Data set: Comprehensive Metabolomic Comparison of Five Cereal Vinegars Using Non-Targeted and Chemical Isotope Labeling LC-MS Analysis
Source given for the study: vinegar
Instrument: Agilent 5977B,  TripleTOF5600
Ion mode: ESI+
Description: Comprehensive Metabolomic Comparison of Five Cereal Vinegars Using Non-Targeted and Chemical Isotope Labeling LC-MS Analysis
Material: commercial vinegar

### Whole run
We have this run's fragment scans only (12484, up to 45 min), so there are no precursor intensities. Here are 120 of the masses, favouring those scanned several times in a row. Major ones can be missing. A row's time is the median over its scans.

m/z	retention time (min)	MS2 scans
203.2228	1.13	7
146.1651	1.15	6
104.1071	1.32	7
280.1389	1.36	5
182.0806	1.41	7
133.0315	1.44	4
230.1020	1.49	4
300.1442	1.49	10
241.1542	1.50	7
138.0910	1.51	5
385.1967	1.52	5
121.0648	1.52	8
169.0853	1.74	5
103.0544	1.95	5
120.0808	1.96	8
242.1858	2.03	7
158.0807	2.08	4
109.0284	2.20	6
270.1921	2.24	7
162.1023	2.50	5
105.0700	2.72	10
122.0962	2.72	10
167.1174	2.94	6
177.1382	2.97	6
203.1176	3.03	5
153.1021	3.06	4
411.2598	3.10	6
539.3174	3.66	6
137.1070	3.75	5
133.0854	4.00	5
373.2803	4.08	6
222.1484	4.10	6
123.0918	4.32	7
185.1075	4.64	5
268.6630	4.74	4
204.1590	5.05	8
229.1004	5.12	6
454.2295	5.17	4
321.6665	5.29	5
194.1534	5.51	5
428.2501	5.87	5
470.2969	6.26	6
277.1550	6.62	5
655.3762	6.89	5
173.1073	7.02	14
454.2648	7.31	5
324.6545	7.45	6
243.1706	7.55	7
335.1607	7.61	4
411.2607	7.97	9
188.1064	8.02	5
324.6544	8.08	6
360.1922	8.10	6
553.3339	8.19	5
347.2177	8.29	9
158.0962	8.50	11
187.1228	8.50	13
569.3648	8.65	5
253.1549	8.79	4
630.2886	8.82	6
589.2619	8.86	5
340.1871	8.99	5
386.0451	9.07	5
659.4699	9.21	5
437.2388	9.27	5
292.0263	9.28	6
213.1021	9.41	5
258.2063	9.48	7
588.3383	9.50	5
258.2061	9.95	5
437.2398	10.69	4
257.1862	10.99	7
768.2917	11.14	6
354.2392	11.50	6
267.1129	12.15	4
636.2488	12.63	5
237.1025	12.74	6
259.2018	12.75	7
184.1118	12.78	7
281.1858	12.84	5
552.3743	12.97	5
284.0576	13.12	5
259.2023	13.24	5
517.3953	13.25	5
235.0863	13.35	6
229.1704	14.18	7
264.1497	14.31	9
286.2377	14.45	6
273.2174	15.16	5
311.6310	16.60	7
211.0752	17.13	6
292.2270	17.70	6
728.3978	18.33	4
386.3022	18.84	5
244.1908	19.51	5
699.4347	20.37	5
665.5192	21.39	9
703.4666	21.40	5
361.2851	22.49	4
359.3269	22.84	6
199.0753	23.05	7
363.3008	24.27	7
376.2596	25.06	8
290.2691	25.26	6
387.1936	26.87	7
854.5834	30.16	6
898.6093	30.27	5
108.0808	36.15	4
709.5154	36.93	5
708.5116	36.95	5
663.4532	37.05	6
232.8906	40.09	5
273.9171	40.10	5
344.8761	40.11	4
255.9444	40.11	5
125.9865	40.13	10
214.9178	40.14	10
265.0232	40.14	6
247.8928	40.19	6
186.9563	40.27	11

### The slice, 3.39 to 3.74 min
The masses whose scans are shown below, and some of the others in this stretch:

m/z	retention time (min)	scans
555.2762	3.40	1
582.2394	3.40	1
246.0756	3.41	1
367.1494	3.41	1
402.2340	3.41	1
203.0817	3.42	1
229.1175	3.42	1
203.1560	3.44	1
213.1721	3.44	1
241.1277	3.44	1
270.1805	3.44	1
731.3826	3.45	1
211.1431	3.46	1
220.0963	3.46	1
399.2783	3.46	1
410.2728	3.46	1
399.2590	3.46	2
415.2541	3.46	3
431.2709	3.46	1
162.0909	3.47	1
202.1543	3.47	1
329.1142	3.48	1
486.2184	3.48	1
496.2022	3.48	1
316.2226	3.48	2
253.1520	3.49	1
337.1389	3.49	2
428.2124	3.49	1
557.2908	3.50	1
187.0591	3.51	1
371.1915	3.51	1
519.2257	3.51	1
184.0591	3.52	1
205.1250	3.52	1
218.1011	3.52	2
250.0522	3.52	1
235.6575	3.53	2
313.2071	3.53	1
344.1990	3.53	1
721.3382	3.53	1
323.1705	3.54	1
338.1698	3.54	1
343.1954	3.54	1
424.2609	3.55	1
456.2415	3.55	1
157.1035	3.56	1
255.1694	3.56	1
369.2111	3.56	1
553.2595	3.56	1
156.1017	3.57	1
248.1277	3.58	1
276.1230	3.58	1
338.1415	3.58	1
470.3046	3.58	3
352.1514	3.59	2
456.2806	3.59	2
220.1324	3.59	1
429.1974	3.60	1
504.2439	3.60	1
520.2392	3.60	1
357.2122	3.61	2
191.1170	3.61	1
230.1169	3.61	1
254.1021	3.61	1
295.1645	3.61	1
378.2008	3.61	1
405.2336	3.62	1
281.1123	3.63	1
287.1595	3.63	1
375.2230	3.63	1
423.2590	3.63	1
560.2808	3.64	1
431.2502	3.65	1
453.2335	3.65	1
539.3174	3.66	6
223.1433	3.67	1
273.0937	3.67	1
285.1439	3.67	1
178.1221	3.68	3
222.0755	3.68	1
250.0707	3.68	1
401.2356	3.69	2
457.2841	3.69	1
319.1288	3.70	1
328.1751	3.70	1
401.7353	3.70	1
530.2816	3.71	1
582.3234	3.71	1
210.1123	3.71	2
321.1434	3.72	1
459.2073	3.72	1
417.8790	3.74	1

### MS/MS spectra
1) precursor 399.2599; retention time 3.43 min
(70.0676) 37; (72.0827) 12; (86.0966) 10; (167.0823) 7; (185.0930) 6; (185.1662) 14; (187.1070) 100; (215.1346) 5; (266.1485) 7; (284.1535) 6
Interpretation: Ion C19H35N4O5+, likely [M+H]+ of C19H34N4O5; structure open. Confidence 0.94.
Annotated peaks: 86.0966 C5H12N+; 167.0823 C8H11N2O2+; 185.0930 C8H13N2O3+; 185.1662 C10H21N2O+; 187.1070 C8H15N2O3+; 266.1485 C13H20N3O3+
Possible structures for C19H34N4O5 [M+H]+ (probability): CC(C)CC(N)C(=O)NC(C(=O)N1CCCC1C(=O)NC(C)C(=O)O)C(C)C (in silico): 0.06; CCC(C)C(N)C(=O)NC(C(=O)N1CCCC1C(=O)NC(C)C(=O)O)C(C)C (in silico): 0.04; CCC(C)C(NC(=O)C(N)C(C)C)C(=O)N1CCCC1C(=O)NC(C)C(=O)O (in silico): 0.04; other: 0.86

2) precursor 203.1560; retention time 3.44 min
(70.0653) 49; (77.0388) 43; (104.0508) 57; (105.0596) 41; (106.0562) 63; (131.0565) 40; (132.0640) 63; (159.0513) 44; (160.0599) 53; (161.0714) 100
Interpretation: Low-mass fragments fit 77.0388 C6H5+, 70.0653 C4H8N+. Commonly read as 70.0653 (proline immonium), though other structures fit.

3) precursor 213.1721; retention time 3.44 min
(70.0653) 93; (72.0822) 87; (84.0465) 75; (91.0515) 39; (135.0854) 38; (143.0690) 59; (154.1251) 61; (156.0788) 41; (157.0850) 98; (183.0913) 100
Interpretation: Ion formula probably C10H21N4O+. This spectrum alone may not be enough to confirm it. Some main peaks are unassigned, so the spectrum may be mixed.

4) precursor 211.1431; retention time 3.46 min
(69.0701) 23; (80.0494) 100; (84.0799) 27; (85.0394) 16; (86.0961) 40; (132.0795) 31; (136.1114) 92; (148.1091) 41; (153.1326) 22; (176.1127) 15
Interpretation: Ion formula probably C11H19N2O2+. Confidence 0.65.
Annotated peaks: 69.0701 C5H9+; 80.0494 C5H6N+; 84.0799 C5H10N+; 85.0394 C3H5N2O+; 86.0961 C5H12N+; 136.1114 C9H14N+

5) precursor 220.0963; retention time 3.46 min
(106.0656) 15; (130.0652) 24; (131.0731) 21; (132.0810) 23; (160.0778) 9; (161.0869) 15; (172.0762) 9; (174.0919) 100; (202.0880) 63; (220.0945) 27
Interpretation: The ion is C12H14NO3+. Confidence 0.98.
Annotated peaks: 106.0656 C7H8N+; 130.0652 C9H8N+; 131.0731 C9H9N+•; 132.0810 C9H10N+; 172.0762 C11H10NO+; 174.0919 C11H12NO+; 220.0945 C12H14NO3+ (precursor)

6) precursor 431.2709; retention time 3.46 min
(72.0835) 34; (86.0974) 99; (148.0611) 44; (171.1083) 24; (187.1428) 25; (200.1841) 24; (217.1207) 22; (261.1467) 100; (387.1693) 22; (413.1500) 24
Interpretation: Low-mass fragments fit 86.0974 C5H12N+. Commonly read as 86.0974 (leucine or isoleucine immonium), though other structures fit.

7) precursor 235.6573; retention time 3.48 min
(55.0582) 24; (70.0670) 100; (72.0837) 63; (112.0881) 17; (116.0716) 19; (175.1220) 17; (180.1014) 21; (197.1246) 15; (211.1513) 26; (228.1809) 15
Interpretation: Unassigned.

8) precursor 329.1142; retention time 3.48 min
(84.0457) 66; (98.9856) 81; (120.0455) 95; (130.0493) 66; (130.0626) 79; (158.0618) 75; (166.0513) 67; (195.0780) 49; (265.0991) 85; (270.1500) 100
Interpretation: Losses from the precursor: CH2O2 + H2O to 265.0991.

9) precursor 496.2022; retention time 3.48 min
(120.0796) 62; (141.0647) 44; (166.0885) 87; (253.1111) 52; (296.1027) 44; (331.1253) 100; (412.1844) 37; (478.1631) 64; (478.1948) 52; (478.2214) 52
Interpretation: Losses from the precursor: H2O to 478.1948.

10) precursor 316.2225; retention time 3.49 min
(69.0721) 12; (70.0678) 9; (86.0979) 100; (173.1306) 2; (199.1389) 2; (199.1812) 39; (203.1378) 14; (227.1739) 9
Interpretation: The ion is C15H30N3O4+. This scan alone may not settle the call. Some main peaks are unassigned, so the spectrum may be mixed.

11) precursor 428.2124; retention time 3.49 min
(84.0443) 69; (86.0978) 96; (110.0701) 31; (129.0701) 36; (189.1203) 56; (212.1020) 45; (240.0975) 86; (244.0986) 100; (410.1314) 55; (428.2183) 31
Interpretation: Low-mass fragments fit 129.0701 C10H9+, 84.0443 C4H6NO+. Commonly read as 84.0443 (glutamate or glutamine fragment), though other structures fit.

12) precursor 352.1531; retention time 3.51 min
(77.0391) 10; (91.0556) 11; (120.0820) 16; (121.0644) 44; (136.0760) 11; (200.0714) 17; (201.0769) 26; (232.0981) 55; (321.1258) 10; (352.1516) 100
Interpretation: The ion is C21H22NO4+. Confidence 0.99.
Annotated peaks: 77.0391 C6H5+; 120.0820 C8H10N+; 121.0644 C8H9O+; 136.0760 C8H10NO+; 200.0714 C12H10NO2+; 232.0981 C13H14NO3+; 352.1516 C21H22NO4+ (precursor)

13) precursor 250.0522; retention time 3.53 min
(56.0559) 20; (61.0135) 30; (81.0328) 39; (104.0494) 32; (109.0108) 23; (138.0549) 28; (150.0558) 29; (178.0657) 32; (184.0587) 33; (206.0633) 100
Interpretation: Losses from the precursor: CO2 to 206.0633. Low-mass fragments fit 104.0494 C7H6N+.

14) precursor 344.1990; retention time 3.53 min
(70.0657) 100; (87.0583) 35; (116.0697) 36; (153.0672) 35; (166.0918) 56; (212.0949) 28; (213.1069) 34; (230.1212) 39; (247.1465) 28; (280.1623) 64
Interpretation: Low-mass fragments fit 116.0697 C5H10NO2+, 70.0657 C4H8N+. Commonly read as 70.0657 (proline immonium), though other structures fit.

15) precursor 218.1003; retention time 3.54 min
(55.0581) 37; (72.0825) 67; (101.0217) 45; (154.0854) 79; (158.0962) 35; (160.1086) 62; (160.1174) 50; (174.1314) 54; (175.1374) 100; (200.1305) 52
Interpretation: The ion is C9H16NO5+. This scan alone may not settle the call. Some main peaks are unassigned, so the spectrum may be mixed.

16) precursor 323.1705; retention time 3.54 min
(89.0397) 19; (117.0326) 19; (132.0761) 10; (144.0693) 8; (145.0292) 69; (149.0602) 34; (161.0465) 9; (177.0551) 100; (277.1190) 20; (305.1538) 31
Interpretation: Low-mass fragments fit 89.0397 C7H5+. Candidate ion formulas, none certain: C15H23N4O4+, score 0.11.

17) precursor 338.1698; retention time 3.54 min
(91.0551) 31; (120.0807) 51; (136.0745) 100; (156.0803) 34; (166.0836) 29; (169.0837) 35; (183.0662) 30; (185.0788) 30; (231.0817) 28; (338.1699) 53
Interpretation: Low-mass fragments fit 120.0807 C8H10N+, 91.0551 C7H7+. Commonly read as 120.0807 (phenylalanine immonium), 91.0551 (benzyl or tropylium), though other structures fit. Candidate ion formulas, none certain: C16H24N3O5+, score 0.13.

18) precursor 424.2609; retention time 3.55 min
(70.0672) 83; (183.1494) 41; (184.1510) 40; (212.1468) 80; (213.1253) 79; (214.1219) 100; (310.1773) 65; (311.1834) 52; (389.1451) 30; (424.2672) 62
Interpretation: No confident match or formula.

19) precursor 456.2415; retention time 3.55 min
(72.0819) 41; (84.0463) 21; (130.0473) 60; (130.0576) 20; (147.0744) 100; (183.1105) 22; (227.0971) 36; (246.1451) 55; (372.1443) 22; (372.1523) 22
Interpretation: Low-mass fragments fit 72.0819 C4H10N+.

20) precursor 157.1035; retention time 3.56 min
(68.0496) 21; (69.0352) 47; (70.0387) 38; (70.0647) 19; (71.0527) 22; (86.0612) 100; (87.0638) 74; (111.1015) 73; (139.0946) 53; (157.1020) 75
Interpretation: No confident match or formula.

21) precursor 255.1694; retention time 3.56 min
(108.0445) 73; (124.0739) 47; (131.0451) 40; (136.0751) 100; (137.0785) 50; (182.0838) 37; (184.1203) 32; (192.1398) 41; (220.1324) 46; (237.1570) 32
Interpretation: Ion formula probably C13H23N2O3+. Confidence 0.81.
Annotated peaks: 108.0445 C6H6NO+; 131.0451 C4H7N2O3+; 136.0751 C8H10NO+; 192.1398 C12H18NO+; 220.1324 C13H18NO2+

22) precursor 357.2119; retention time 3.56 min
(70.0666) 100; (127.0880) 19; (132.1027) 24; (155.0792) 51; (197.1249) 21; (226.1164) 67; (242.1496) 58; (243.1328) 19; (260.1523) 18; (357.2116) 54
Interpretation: Ion formula probably C16H29N4O5+.

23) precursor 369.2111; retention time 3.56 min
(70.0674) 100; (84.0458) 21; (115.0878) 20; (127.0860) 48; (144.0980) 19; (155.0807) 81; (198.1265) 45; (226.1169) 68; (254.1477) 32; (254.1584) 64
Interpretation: Low-mass fragments fit 115.0878 C5H11N2O+.

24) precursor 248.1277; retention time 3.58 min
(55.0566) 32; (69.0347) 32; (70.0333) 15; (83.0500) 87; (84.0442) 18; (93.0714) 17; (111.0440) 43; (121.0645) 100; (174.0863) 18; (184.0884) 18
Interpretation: Ion C14H18NO3+, likely [M+H]+ of C14H17NO3; structure open. Confidence 0.91.
Annotated peaks: 69.0347 C4H5O+; 83.0500 C5H7O+; 84.0442 C4H6NO+; 111.0440 C6H7O2+; 121.0645 C8H9O+; 184.0884 C13H12O+•

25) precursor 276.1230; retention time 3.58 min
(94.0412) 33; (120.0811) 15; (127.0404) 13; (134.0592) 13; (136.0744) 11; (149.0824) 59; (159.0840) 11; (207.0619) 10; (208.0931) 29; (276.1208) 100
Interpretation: Ion C15H18NO4+, likely [M+H]+ of C15H17NO4; structure open. Confidence 0.79.
Annotated peaks: 94.0412 C6H6O+•; 120.0811 C8H10N+; 127.0404 C9H5N+•; 134.0592 C8H8NO+; 149.0824 C9H11NO+•; 276.1208 C15H18NO4+ (precursor)
Possible structures for C15H17NO4 [M+H]+ (probability): N-(2-methylphenyl)-3-oxo-N-(3-oxobutanoyl)butanamide, CC(=O)CC(=O)N(C(=O)CC(C)=O)c1ccccc1C: 0.09; Cc1ccc2c(c1)OCCN2C(=O)C1CCC1C(=O)O: 0.07; COc1ccc2c(c1)CCN2C(=O)C1CCC1C(=O)O: 0.05; other: 0.79

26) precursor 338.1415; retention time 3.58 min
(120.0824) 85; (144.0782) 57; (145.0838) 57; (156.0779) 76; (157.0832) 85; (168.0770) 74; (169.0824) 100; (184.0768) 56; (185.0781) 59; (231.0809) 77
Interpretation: Unknown.

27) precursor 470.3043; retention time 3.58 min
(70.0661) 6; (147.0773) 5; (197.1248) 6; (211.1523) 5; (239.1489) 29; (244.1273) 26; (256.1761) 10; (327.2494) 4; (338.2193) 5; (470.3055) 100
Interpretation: Low-mass fragments fit 70.0661 C4H8N+. Commonly read as 70.0661 (proline immonium), though other structures fit.

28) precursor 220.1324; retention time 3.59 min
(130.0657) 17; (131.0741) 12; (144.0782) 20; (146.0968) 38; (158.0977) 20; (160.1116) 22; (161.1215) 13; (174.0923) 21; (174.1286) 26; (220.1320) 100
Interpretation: Ion C13H18NO2+, likely [M+H]+ of C13H17NO2; structure open. Confidence 0.89.
Annotated peaks: 130.0657 C9H8N+; 131.0741 C9H9N+•; 146.0968 C10H12N+; 160.1116 C11H14N+; 174.0923 C11H12NO+; 174.1286 C12H16N+; 220.1320 C13H18NO2+ (precursor)

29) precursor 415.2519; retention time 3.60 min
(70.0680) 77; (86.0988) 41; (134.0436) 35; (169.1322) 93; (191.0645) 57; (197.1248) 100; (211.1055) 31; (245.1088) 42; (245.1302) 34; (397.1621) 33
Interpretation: Ion formula probably C19H35N4O6+. This scan alone may not settle the call.

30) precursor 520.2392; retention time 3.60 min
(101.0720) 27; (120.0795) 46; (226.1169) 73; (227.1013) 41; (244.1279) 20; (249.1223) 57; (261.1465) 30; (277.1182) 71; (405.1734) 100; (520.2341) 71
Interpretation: Low-mass fragments fit 101.0720 C4H9N2O+.

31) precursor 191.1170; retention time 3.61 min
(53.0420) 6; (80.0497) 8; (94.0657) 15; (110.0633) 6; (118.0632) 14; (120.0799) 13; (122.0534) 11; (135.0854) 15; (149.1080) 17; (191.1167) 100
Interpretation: Ion formula probably C11H15N2O+.

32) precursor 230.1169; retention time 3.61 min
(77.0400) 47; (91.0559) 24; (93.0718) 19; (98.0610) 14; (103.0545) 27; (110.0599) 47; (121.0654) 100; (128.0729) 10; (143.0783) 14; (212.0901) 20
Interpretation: The ion is C14H16NO2+. This ion alone may not settle the call. Confidence 0.91.
Annotated peaks: 98.0610 C5H8NO+; 103.0545 C8H7+; 110.0599 C6H8NO+; 121.0654 C8H9O+

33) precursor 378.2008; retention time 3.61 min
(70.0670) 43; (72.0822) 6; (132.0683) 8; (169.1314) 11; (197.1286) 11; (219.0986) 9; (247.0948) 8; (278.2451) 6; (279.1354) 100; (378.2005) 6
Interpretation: Tentatively Val-Pro-Tyr, CC(C)C(N)C(=O)N1CCCC1C(=O)NC(Cc1ccc(O)cc1)C(=O)O or a related isomer (C19H27N3O5, [M+H]+). Confidence 0.63.
Annotated peaks: 197.1286 C10H17N2O2+; 219.0986 C8H15N2O5+; 279.1354 C14H19N2O4+; 378.2005 C19H28N3O5+ (precursor)

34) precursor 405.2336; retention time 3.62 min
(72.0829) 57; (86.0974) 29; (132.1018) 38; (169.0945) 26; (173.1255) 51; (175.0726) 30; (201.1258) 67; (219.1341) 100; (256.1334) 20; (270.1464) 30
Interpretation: Ion C17H33N4O7+, likely [M+H]+ of C17H32N4O7; structure open. Confidence 0.95.
Annotated peaks: 86.0974 C5H12N+; 132.1018 C6H14NO2+; 175.0726 C6H11N2O4+; 201.1258 C12H15N3+•; 219.1341 C9H19N2O4+; 256.1334 C16H18NO2+
Possible structures for C17H32N4O7 [M+H]+ (probability): CC(C)CC(NC(=O)C(CO)NC(=O)C(CO)NC(=O)C(N)C(C)C)C(=O)O (in silico): 0.11; CCC(C)C(NC(=O)C(CO)NC(=O)C(CO)NC(=O)C(N)C(C)C)C(=O)O (in silico): 0.07; other: 0.82

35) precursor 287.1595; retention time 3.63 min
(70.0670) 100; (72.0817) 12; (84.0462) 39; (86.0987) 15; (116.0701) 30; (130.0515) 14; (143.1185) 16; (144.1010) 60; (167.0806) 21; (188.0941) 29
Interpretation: Low-mass fragments fit 143.1185 C7H15N2O+, 116.0701 C5H10NO2+, 72.0817 C4H10N+.

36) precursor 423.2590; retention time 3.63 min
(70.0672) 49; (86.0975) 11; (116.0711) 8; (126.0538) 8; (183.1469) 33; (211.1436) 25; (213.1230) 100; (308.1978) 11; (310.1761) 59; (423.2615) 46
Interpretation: Ion C21H35N4O5+, likely [M+H]+ of C21H34N4O5; structure open. Confidence 0.98. Likely class: Polypeptides.
Annotated peaks: 86.0975 C5H12N+; 116.0711 C5H10NO2+; 211.1436 C11H19N2O2+; 213.1230 C10H17N2O3+; 308.1978 C16H26N3O3+; 310.1761 C15H24N3O4+; 423.2615 C21H35N4O5+ (precursor)
Possible structures for C21H34N4O5 [M+H]+ (probability): CC(C)CC(N)C(=O)N1CCCC1C(=O)N1CCCC1C(=O)N1CCCC1C(=O)O (in silico): 0.12; CCC(C)C(N)C(=O)N1CCCC1C(=O)N1CCCC1C(=O)N1CCCC1C(=O)O (in silico): 0.09; other: 0.79

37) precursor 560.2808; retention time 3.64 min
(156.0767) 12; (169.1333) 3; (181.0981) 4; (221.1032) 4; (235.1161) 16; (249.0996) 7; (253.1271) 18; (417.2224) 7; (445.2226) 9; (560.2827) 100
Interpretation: Ion C26H38N7O7+, likely [M+H]+ of C26H37N7O7; structure open. Confidence 0.96.
Annotated peaks: 156.0767 C6H10N3O2+; 169.1333 C9H17N2O+; 181.0981 C9H13N2O2+; 560.2827 C26H38N7O7+ (precursor)

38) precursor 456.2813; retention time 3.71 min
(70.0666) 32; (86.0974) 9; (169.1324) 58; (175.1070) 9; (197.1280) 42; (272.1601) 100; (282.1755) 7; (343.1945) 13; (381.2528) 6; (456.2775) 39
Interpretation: Ion C21H38N5O6+, likely [M+H]+ of C21H37N5O6; structure open. Confidence 0.98.
Annotated peaks: 86.0974 C5H12N+; 175.1070 C7H15N2O3+; 197.1280 C10H17N2O2+; 272.1601 C12H22N3O4+; 282.1755 C9H24N5O5+; 456.2775 C21H38N5O6+ (precursor)

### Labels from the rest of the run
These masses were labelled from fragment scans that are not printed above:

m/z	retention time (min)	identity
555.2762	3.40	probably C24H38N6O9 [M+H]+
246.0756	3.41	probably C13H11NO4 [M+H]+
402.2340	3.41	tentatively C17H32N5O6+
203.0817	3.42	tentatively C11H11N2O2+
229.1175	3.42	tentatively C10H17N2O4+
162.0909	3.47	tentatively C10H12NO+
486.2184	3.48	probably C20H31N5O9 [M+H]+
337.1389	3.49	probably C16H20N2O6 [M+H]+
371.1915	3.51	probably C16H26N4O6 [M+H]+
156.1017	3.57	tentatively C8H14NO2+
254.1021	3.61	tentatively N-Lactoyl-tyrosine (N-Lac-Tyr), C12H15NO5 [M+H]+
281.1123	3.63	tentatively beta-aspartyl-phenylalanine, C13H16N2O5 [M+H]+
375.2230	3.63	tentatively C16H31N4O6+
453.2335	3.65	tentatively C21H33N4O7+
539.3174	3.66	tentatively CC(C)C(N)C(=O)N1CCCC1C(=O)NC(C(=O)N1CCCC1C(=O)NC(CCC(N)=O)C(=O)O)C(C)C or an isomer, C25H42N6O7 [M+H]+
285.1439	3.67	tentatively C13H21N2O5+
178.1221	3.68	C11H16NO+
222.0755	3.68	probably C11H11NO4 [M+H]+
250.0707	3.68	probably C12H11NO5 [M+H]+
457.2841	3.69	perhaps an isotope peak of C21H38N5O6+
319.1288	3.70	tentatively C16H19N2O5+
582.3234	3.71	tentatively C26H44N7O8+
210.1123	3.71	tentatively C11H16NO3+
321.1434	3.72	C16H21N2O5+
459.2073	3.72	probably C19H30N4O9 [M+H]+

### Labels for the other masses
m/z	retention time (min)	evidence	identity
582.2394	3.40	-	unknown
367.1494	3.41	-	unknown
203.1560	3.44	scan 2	unknown
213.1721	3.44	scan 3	tentatively C10H21N4O+ (the spectrum may be mixed)
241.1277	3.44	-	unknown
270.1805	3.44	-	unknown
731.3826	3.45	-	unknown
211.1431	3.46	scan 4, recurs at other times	tentatively C11H19N2O2+ (perhaps background, or a peak's tail)
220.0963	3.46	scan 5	C12H14NO3+
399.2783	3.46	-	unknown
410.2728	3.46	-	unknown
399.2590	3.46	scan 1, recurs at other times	probably C19H34N4O5 [M+H]+ (perhaps background, or a peak's tail)
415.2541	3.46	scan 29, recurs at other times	tentatively C19H35N4O6+ (perhaps background, or a peak's tail)
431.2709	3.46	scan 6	unknown
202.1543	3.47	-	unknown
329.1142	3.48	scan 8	unknown
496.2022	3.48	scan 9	unknown
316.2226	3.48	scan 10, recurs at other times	probably C15H30N3O4+ (the spectrum may be mixed) (perhaps background, or a peak's tail)
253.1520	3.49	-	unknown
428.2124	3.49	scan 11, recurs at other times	unknown (perhaps background, or a peak's tail)
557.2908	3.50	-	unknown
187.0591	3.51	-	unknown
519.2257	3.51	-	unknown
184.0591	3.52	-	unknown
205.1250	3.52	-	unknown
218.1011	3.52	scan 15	probably C9H16NO5+ (the spectrum may be mixed)
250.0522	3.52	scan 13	unknown
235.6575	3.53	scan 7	unknown
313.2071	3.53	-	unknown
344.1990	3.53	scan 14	unknown
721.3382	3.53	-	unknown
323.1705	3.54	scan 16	unknown
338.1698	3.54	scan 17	unknown
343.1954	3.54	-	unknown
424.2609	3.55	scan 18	unknown
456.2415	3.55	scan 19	unknown
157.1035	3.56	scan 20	unknown
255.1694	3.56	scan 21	tentatively C13H23N2O3+
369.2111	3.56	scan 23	unknown
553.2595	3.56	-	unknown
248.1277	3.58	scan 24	probably C14H17NO3 [M+H]+
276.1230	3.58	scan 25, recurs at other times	probably C15H17NO4 [M+H]+ (perhaps background, or a peak's tail)
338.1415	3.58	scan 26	unknown
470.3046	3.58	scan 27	unknown
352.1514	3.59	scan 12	C21H22NO4+
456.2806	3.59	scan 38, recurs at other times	probably C21H37N5O6 [M+H]+ (perhaps background, or a peak's tail)
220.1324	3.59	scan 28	probably C13H17NO2 [M+H]+
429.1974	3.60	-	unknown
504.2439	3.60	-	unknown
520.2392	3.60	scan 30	unknown
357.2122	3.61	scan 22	tentatively C16H29N4O5+
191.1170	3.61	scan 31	tentatively C11H15N2O+
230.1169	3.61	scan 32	probably C14H16NO2+
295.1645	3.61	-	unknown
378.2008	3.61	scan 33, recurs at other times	tentatively Val-Pro-Tyr or an isomer, C19H27N3O5 [M+H]+ (perhaps background, or a peak's tail)
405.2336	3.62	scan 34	probably C17H32N4O7 [M+H]+
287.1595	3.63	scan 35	unknown
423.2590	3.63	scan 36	probably C21H34N4O5 [M+H]+
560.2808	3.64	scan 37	probably C26H37N7O7 [M+H]+
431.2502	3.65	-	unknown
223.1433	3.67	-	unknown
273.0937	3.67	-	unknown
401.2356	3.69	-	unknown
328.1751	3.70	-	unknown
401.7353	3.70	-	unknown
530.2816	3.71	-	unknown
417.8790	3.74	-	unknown